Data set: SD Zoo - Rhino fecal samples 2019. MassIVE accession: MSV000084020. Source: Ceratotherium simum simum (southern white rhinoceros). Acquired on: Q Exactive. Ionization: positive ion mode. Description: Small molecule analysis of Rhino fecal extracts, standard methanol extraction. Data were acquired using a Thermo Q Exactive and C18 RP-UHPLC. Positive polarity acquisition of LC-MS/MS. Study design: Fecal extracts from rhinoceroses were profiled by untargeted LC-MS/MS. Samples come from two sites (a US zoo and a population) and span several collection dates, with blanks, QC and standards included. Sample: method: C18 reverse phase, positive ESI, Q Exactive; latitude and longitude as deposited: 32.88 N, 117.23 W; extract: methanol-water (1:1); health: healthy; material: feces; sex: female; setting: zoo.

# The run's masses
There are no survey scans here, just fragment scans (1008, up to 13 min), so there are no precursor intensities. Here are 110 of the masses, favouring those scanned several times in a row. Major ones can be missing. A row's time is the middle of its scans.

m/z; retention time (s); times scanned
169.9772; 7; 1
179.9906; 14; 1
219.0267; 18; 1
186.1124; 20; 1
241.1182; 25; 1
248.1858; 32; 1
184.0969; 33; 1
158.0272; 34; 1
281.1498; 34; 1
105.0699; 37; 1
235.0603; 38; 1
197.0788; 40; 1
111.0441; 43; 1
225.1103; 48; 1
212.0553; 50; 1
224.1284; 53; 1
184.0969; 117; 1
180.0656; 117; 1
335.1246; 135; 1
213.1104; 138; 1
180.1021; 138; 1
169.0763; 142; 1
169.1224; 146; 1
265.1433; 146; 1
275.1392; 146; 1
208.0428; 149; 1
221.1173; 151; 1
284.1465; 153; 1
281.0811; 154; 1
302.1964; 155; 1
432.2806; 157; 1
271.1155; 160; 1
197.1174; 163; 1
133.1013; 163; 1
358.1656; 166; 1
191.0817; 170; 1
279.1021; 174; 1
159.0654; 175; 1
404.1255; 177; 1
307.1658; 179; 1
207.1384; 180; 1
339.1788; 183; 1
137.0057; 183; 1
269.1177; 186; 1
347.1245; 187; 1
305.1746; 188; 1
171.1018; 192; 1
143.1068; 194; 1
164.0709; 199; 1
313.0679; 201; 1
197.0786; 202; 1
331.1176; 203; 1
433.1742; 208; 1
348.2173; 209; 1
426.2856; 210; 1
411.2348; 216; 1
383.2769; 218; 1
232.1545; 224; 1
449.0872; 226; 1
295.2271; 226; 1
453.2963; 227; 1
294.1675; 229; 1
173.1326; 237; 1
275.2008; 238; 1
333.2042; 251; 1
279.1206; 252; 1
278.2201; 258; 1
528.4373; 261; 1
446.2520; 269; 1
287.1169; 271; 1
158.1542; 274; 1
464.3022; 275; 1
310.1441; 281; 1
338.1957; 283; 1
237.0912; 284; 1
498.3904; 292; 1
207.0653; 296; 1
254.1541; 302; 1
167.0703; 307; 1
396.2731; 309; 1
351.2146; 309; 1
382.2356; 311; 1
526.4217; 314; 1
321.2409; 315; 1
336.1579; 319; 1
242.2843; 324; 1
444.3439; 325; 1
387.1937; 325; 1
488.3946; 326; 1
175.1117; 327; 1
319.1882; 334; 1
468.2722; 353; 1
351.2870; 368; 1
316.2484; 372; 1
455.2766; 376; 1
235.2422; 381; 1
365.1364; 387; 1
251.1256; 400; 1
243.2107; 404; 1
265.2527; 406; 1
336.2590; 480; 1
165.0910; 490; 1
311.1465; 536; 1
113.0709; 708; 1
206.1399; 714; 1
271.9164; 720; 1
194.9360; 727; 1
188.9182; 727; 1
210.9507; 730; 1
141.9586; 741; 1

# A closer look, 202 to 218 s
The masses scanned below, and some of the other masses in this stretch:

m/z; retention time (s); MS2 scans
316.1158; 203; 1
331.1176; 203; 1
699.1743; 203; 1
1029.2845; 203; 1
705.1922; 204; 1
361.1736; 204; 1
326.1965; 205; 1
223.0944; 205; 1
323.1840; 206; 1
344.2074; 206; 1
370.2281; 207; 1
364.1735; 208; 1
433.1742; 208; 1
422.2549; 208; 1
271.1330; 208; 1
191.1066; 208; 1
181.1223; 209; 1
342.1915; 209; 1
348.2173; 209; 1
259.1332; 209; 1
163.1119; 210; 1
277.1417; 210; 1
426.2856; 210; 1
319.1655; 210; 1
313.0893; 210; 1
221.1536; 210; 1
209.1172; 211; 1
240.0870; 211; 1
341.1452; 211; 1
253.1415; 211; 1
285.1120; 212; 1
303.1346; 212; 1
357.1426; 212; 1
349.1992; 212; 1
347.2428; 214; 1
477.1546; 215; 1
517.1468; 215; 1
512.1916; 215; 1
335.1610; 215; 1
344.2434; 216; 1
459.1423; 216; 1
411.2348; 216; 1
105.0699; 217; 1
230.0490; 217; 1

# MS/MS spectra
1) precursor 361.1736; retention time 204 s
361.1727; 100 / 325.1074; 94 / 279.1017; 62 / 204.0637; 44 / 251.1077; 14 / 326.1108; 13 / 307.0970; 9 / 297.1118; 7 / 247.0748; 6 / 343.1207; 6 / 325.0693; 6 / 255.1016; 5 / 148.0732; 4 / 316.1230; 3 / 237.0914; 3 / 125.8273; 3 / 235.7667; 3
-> Tentative composition C17H26N2NaO5+. A better scan would help confirm this.

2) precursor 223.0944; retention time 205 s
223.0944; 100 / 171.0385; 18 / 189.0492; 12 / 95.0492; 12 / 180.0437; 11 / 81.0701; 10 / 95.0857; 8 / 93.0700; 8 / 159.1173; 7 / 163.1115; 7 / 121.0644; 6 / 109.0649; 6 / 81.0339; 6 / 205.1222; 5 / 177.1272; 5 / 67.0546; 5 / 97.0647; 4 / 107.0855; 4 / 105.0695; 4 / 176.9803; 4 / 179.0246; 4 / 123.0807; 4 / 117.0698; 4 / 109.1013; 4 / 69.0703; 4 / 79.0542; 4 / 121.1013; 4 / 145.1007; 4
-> Tentative composition C10H16NaO4+. Another ion of the same compound would help confirm this. (p = 0.81).
Annotated peaks: 67.0546: C5H7+; 69.0703: C5H9+; 79.0542: C6H7+; 81.0339: C5H5O+; 81.0701: C6H9+; 93.0700: C7H9+; 95.0492: C6H7O+; 95.0857: C7H11+; 97.0647: C6H9O+; 105.0695: C8H9+; 107.0855: C8H11+; 109.0649: C7H9O+; 109.1013: C8H13+; 117.0698: C9H9+; 121.0644: C8H9O+; 121.1013: C9H13+; 123.0807: C8H11O+; 223.0944: precursor

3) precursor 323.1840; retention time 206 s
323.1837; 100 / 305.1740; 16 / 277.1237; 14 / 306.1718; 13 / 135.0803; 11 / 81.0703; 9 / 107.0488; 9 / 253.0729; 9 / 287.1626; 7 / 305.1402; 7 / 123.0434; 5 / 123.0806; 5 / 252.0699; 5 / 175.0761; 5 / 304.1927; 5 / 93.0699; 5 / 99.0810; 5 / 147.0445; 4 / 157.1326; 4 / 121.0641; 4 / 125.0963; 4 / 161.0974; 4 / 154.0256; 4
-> Tentative composition C16H28NaO5+. A better scan would help confirm this.

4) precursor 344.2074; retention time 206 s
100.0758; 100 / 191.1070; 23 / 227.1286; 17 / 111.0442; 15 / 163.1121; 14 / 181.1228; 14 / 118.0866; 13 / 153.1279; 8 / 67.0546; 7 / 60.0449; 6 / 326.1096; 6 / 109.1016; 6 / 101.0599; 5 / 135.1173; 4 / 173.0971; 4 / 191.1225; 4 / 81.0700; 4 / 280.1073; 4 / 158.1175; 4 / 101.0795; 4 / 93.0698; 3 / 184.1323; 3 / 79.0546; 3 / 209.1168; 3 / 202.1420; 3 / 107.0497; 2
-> Ion C17H30NO6+, likely [M+H]+ of C17H29NO6; structure open. (p = 0.72).
Annotated peaks: 60.0449: C2H6NO+; 67.0546: C5H7+; 100.0758: C5H10NO+; 101.0599: C5H9O2+; 109.1016: C8H13+; 111.0442: C6H7O2+; 118.0866: C5H12NO2+; 135.1173: C10H15+; 153.1279: C10H17O+; 163.1121: C11H15O+; 173.0971: C12H13O+; 181.1228: C11H17O2+; 227.1286: C12H19O4+

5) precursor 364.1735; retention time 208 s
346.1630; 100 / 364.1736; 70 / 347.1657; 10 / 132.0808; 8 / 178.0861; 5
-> Tentative composition C17H27NNaO6+. A better scan would help confirm this. (p = 0.82).
Annotated peaks: 132.0808: C9H10N+; 178.0861: C10H12NO2+; 346.1630: C17H25NNaO5+; 364.1736: precursor

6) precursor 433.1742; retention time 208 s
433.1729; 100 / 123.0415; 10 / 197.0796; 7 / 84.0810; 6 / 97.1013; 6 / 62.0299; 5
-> Tentative composition C23H26N2NaO5+. (p = 0.74).
Annotated peaks: 84.0810: C5H10N+; 97.1013: C7H13+; 123.0415: C5H8NaO2+; 197.0796: C8H14NaO4+; 433.1729: precursor

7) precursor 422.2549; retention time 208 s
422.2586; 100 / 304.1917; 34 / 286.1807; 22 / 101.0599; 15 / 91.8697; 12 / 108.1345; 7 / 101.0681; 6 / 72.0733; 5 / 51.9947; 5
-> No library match. Ranked ion formulas (unconfirmed): C23H36NO6+ 0.25. By mass alone: 101.0599 C5H9O2+.

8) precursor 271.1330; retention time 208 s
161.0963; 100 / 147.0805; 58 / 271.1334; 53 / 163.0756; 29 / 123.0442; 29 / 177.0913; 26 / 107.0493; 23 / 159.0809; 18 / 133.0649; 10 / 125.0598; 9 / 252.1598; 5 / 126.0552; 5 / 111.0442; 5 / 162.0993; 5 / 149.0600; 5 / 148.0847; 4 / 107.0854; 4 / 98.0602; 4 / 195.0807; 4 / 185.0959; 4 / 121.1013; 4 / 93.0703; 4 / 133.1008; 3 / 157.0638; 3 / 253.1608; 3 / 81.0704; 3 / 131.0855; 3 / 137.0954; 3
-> Ion C17H19O3+, likely [M+H]+ of C17H18O3; structure open. (p = 0.80).
Annotated peaks: 107.0493: C7H7O+; 107.0854: C8H11+; 111.0442: C6H7O2+; 123.0442: C7H7O2+; 125.0598: C7H9O2+; 133.0649: C9H9O+; 147.0805: C10H11O+; 149.0600: C9H9O2+; 159.0809: C11H11O+; 161.0963: C11H13O+; 163.0756: C10H11O2+; 177.0913: C11H13O2+; 271.1334: precursor

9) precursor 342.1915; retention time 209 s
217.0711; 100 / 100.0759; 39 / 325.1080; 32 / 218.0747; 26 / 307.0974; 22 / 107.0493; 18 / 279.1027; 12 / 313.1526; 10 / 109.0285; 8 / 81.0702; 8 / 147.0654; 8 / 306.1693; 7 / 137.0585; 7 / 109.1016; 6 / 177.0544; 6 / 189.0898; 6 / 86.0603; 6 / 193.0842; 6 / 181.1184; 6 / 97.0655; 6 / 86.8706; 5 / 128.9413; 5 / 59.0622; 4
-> Tentative composition C17H28NO6+. (p = 0.79).
Annotated peaks: 81.0702: C6H9+; 86.0603: C4H8NO+; 97.0655: C6H9O+; 100.0759: C5H10NO+; 107.0493: C7H7O+; 109.0285: C6H5O2+; 109.1016: C8H13+; 147.0654: C6H11O4+; 177.0544: C10H9O3+; 217.0711: C9H13O6+; 306.1693: C17H24NO4+

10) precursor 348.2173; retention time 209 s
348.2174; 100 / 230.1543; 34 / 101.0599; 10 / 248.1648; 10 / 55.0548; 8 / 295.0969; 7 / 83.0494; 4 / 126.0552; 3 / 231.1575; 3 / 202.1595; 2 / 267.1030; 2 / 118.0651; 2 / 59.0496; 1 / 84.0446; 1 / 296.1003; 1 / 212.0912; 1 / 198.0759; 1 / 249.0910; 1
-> Tentative composition C20H30NO4+. (p = 0.89).
Annotated peaks: 55.0548: C4H7+; 59.0496: C3H7O+; 83.0494: C5H7O+; 101.0599: C5H9O2+; 118.0651: C8H8N+; 126.0552: C6H8NO2+; 202.1595: C14H20N+; 230.1543: C15H20NO+; 248.1648: C15H22NO2+; 348.2174: precursor
Chance of each structure for C20H30NO4 [M]+: O=C(O)CCCCCCCC=Cc1cccc[n+]1CCCCC(=O)O (in silico), p=0.13; O=C(O)CCCCCCCC=Cc1ccc[n+](CCCCC(=O)O)c1 (in silico), p=0.04; not listed, p=0.83

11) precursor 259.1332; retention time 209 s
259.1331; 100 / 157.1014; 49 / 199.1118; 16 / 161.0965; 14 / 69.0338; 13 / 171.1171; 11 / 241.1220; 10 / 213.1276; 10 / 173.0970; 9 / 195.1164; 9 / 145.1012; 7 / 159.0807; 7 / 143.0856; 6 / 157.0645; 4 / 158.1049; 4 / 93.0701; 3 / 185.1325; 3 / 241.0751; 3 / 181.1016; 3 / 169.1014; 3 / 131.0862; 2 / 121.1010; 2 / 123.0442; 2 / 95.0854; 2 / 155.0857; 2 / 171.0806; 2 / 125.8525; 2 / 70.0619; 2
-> Ion formula C16H19O3+; adduct and structure open. (p = 0.99).
Annotated peaks: 69.0338: C4H5O+; 93.0701: C7H9+; 95.0854: C7H11+; 121.1010: C9H13+; 123.0442: C7H7O2+; 131.0862: C10H11+; 143.0856: C11H11+; 145.1012: C11H13+; 155.0857: C12H11+; 157.0645: C11H9O+; 157.1014: C12H13+; 159.0807: C11H11O+; 161.0965: C11H13O+; 169.1014: C13H13+; 171.0806: C12H11O+; 171.1171: C13H15+; 173.0970: C12H13O+; 181.1016: C14H13+; 185.1325: C14H17+; 195.1164: C15H15+; 199.1118: C14H15O+; 213.1276: C15H17O+; 241.1220: C16H17O2+; 259.1331: precursor

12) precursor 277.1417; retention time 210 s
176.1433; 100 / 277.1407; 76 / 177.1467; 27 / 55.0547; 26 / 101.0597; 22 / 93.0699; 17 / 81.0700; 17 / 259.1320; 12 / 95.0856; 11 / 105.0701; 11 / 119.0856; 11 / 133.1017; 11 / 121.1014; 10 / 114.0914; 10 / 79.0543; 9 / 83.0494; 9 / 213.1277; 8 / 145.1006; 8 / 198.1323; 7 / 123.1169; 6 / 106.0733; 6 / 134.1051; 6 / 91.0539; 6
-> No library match. No confident formula. Neutral losses: H2O to 259.1320. By mass alone: 133.1017 C10H13+, 123.1169 C9H15+, 121.1014 C9H13+, 119.0856 C9H11+, 114.0914 C6H12NO+, 105.0701 C8H9+, 101.0597 C5H9O2+, 95.0856 C7H11+, 93.0699 C7H9+, 91.0539 C7H7+, 83.0494 C5H7O+, 81.0700 C6H9+, 79.0543 C6H7+, 55.0547 C4H7+.

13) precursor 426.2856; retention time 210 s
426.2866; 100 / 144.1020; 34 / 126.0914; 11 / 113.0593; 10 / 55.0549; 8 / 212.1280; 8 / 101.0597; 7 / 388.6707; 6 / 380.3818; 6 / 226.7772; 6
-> Tentative composition C23H40NO6+. (p = 0.68).
Annotated peaks: 55.0549: C4H7+; 101.0597: C5H9O2+; 113.0593: C6H9O2+; 126.0914: C7H12NO+; 144.1020: C7H14NO2+; 212.1280: C11H18NO3+; 426.2866: precursor

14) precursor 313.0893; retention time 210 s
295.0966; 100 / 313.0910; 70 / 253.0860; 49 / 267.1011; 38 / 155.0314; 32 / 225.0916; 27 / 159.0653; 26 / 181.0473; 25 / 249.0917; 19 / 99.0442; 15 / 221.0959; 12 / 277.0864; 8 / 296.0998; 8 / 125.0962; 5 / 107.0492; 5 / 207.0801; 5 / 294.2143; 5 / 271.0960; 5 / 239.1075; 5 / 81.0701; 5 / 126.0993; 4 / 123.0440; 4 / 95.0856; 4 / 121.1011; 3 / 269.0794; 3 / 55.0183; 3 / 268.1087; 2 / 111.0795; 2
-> Ion C12H18NaO8+, likely [M+Na]+ of C12H18O8; structure open. Much of the strong signal is not assigned to this ion.

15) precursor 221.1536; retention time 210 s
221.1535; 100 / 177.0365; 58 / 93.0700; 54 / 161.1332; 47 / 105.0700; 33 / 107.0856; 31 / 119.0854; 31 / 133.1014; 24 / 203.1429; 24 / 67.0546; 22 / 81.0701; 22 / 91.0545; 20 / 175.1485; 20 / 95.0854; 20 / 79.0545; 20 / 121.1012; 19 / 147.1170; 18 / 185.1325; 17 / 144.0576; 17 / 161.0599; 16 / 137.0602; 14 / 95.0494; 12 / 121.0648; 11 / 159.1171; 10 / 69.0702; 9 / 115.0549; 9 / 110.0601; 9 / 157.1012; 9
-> Ion formula C14H21O2+; adduct and structure open. (p = 1.00).
Annotated peaks: 67.0546: C5H7+; 69.0702: C5H9+; 79.0545: C6H7+; 81.0701: C6H9+; 91.0545: C7H7+; 93.0700: C7H9+; 95.0494: C6H7O+; 95.0854: C7H11+; 105.0700: C8H9+; 107.0856: C8H11+; 115.0549: C9H7+; 119.0854: C9H11+; 121.0648: C8H9O+; 121.1012: C9H13+; 133.1014: C10H13+; 137.0602: C8H9O2+; 147.1170: C11H15+; 157.1012: C12H13+; 159.1171: C12H15+; 161.1332: C12H17+; 175.1485: C13H19+; 185.1325: C14H17+; 203.1429: C14H19O+; 221.1535: precursor

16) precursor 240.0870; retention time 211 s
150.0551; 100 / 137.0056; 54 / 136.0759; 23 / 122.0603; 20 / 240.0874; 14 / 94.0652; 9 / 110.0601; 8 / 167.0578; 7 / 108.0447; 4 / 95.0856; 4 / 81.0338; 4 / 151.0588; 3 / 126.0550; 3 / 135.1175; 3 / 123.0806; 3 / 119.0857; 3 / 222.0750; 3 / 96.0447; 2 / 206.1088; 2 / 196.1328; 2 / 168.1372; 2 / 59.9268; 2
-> Ion C11H14NO5+, likely [M+H]+ of C11H13NO5; structure open. (p = 0.80).
Annotated peaks: 94.0652: C6H8N+; 110.0601: C6H8NO+; 122.0603: C7H8NO+; 136.0759: C8H10NO+; 150.0551: C8H8NO2+; 240.0874: precursor

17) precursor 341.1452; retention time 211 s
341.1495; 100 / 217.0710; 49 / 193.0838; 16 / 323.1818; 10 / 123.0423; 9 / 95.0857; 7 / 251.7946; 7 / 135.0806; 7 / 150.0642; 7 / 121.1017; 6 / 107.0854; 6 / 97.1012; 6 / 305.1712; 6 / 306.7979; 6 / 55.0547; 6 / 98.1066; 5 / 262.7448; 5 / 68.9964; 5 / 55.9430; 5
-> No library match. No confident formula. By mass alone: 135.0806 C9H11O+, 121.1017 C9H13+, 107.0854 C8H11+, 97.1012 C7H13+, 95.0857 C7H11+, 55.0547 C4H7+.

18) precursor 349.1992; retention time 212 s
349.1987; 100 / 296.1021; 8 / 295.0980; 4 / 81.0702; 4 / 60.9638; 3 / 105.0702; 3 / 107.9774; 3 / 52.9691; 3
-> Tentative composition C18H30NaO5+. Another ion of the same compound would help confirm this.

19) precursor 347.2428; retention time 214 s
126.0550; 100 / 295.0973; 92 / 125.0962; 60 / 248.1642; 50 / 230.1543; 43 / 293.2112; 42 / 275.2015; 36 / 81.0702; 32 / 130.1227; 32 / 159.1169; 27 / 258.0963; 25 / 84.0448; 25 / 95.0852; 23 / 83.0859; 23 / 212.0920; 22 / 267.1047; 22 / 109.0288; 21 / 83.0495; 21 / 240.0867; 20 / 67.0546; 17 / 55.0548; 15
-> Tentative composition C18H35O6+. A better scan would help confirm this.

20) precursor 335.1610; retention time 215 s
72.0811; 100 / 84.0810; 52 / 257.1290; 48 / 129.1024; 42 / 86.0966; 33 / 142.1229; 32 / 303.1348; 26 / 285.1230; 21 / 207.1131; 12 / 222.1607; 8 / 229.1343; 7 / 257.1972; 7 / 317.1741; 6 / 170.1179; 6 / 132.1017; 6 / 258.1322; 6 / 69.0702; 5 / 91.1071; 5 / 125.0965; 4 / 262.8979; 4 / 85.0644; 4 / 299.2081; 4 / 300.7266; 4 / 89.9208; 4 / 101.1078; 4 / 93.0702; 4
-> Ion C17H23N2O5+, likely [M+H]+ of C17H22N2O5; structure open. A better scan would help confirm this. (p = 0.84).
Annotated peaks: 69.0702: C5H9+; 72.0811: C4H10N+; 84.0810: C5H10N+; 86.0966: C5H12N+; 125.0965: C8H13O+; 129.1024: C6H13N2O+; 132.1017: C6H14NO2+; 142.1229: C8H16NO+; 170.1179: C9H16NO2+; 207.1131: C11H15N2O2+; 229.1343: C14H17N2O+; 257.1290: C15H17N2O2+; 285.1230: C16H17N2O3+; 303.1348: C16H19N2O4+

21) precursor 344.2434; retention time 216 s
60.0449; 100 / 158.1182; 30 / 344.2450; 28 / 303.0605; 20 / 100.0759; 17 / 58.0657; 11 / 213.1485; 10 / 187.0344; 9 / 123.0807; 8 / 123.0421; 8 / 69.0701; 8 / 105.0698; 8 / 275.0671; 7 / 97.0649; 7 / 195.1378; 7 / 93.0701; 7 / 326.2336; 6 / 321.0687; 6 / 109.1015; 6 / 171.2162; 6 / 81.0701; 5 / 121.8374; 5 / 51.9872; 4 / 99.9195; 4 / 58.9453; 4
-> Ion formula C18H34NO5+; adduct and structure open. (p = 0.93).
Annotated peaks: 58.0657: C3H8N+; 60.0449: C2H6NO+; 69.0701: C5H9+; 81.0701: C6H9+; 93.0701: C7H9+; 97.0649: C6H9O+; 100.0759: C5H10NO+; 105.0698: C8H9+; 109.1015: C8H13+; 123.0807: C8H11O+; 158.1182: C8H16NO2+; 195.1378: C12H19O2+; 213.1485: C12H21O3+; 326.2336: C18H32NO4+; 344.2450: precursor

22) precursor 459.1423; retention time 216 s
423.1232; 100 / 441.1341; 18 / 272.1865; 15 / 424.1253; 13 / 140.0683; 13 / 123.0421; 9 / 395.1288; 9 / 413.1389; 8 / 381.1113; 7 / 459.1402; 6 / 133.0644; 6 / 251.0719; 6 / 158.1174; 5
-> Tentative composition C27H23O7+. Another ion of the same compound would help confirm this. (p = 0.55).
Annotated peaks: 133.0644: C9H9O+; 395.1288: C26H19O4+; 413.1389: C26H21O5+; 423.1232: C27H19O5+; 441.1341: C27H21O6+; 459.1402: precursor

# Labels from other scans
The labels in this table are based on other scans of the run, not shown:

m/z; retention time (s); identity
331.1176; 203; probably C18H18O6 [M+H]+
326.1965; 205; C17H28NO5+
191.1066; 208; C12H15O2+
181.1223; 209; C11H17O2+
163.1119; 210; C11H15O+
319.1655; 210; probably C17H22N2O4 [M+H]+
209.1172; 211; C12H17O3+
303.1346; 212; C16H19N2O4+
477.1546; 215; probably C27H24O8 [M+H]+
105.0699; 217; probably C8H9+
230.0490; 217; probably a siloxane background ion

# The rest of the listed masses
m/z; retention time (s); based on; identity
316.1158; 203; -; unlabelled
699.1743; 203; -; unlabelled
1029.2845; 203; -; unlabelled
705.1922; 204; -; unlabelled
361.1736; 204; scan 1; tentatively C17H26N2NaO5+
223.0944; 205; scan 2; tentatively C10H16NaO4+
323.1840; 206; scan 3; tentatively C16H28NaO5+
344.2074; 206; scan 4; probably C17H29NO6 [M+H]+
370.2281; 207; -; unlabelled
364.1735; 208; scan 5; tentatively C17H27NNaO6+
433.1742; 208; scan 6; tentatively C23H26N2NaO5+
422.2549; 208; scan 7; unlabelled
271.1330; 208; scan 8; probably C17H18O3 [M+H]+
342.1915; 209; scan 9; tentatively C17H28NO6+
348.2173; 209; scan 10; tentatively C20H30NO4+
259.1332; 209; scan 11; C16H19O3+
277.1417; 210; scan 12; unlabelled
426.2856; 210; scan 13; tentatively C23H40NO6+
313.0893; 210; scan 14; probably C12H18O8 [M+Na]+ (the spectrum may be mixed)
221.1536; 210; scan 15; C14H21O2+
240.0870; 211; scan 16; probably C11H13NO5 [M+H]+
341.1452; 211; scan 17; unlabelled
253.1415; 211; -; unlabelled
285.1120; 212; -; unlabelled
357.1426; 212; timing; probably [M+Na]+ of the molecule that gives 335.1610 (C17H22N2O5)
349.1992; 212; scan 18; tentatively C18H30NaO5+
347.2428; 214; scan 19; tentatively C18H35O6+
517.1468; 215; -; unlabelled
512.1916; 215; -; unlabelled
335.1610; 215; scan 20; probably C17H22N2O5 [M+H]+
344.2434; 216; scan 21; C18H34NO5+
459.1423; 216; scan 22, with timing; probably [M+H-H2O]+ of the molecule that gives 477.1546 (C27H24O8)
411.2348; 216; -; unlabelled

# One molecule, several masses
- At 215 s, 2 masses probably come from one molecule, C27H24O8: 477.1546 [M+H]+ and 459.1423 [M+H-H2O]+.
- At 215 s, 2 masses probably come from one molecule, C17H22N2O5: 335.1610 [M+H]+ and 357.1426 [M+Na]+.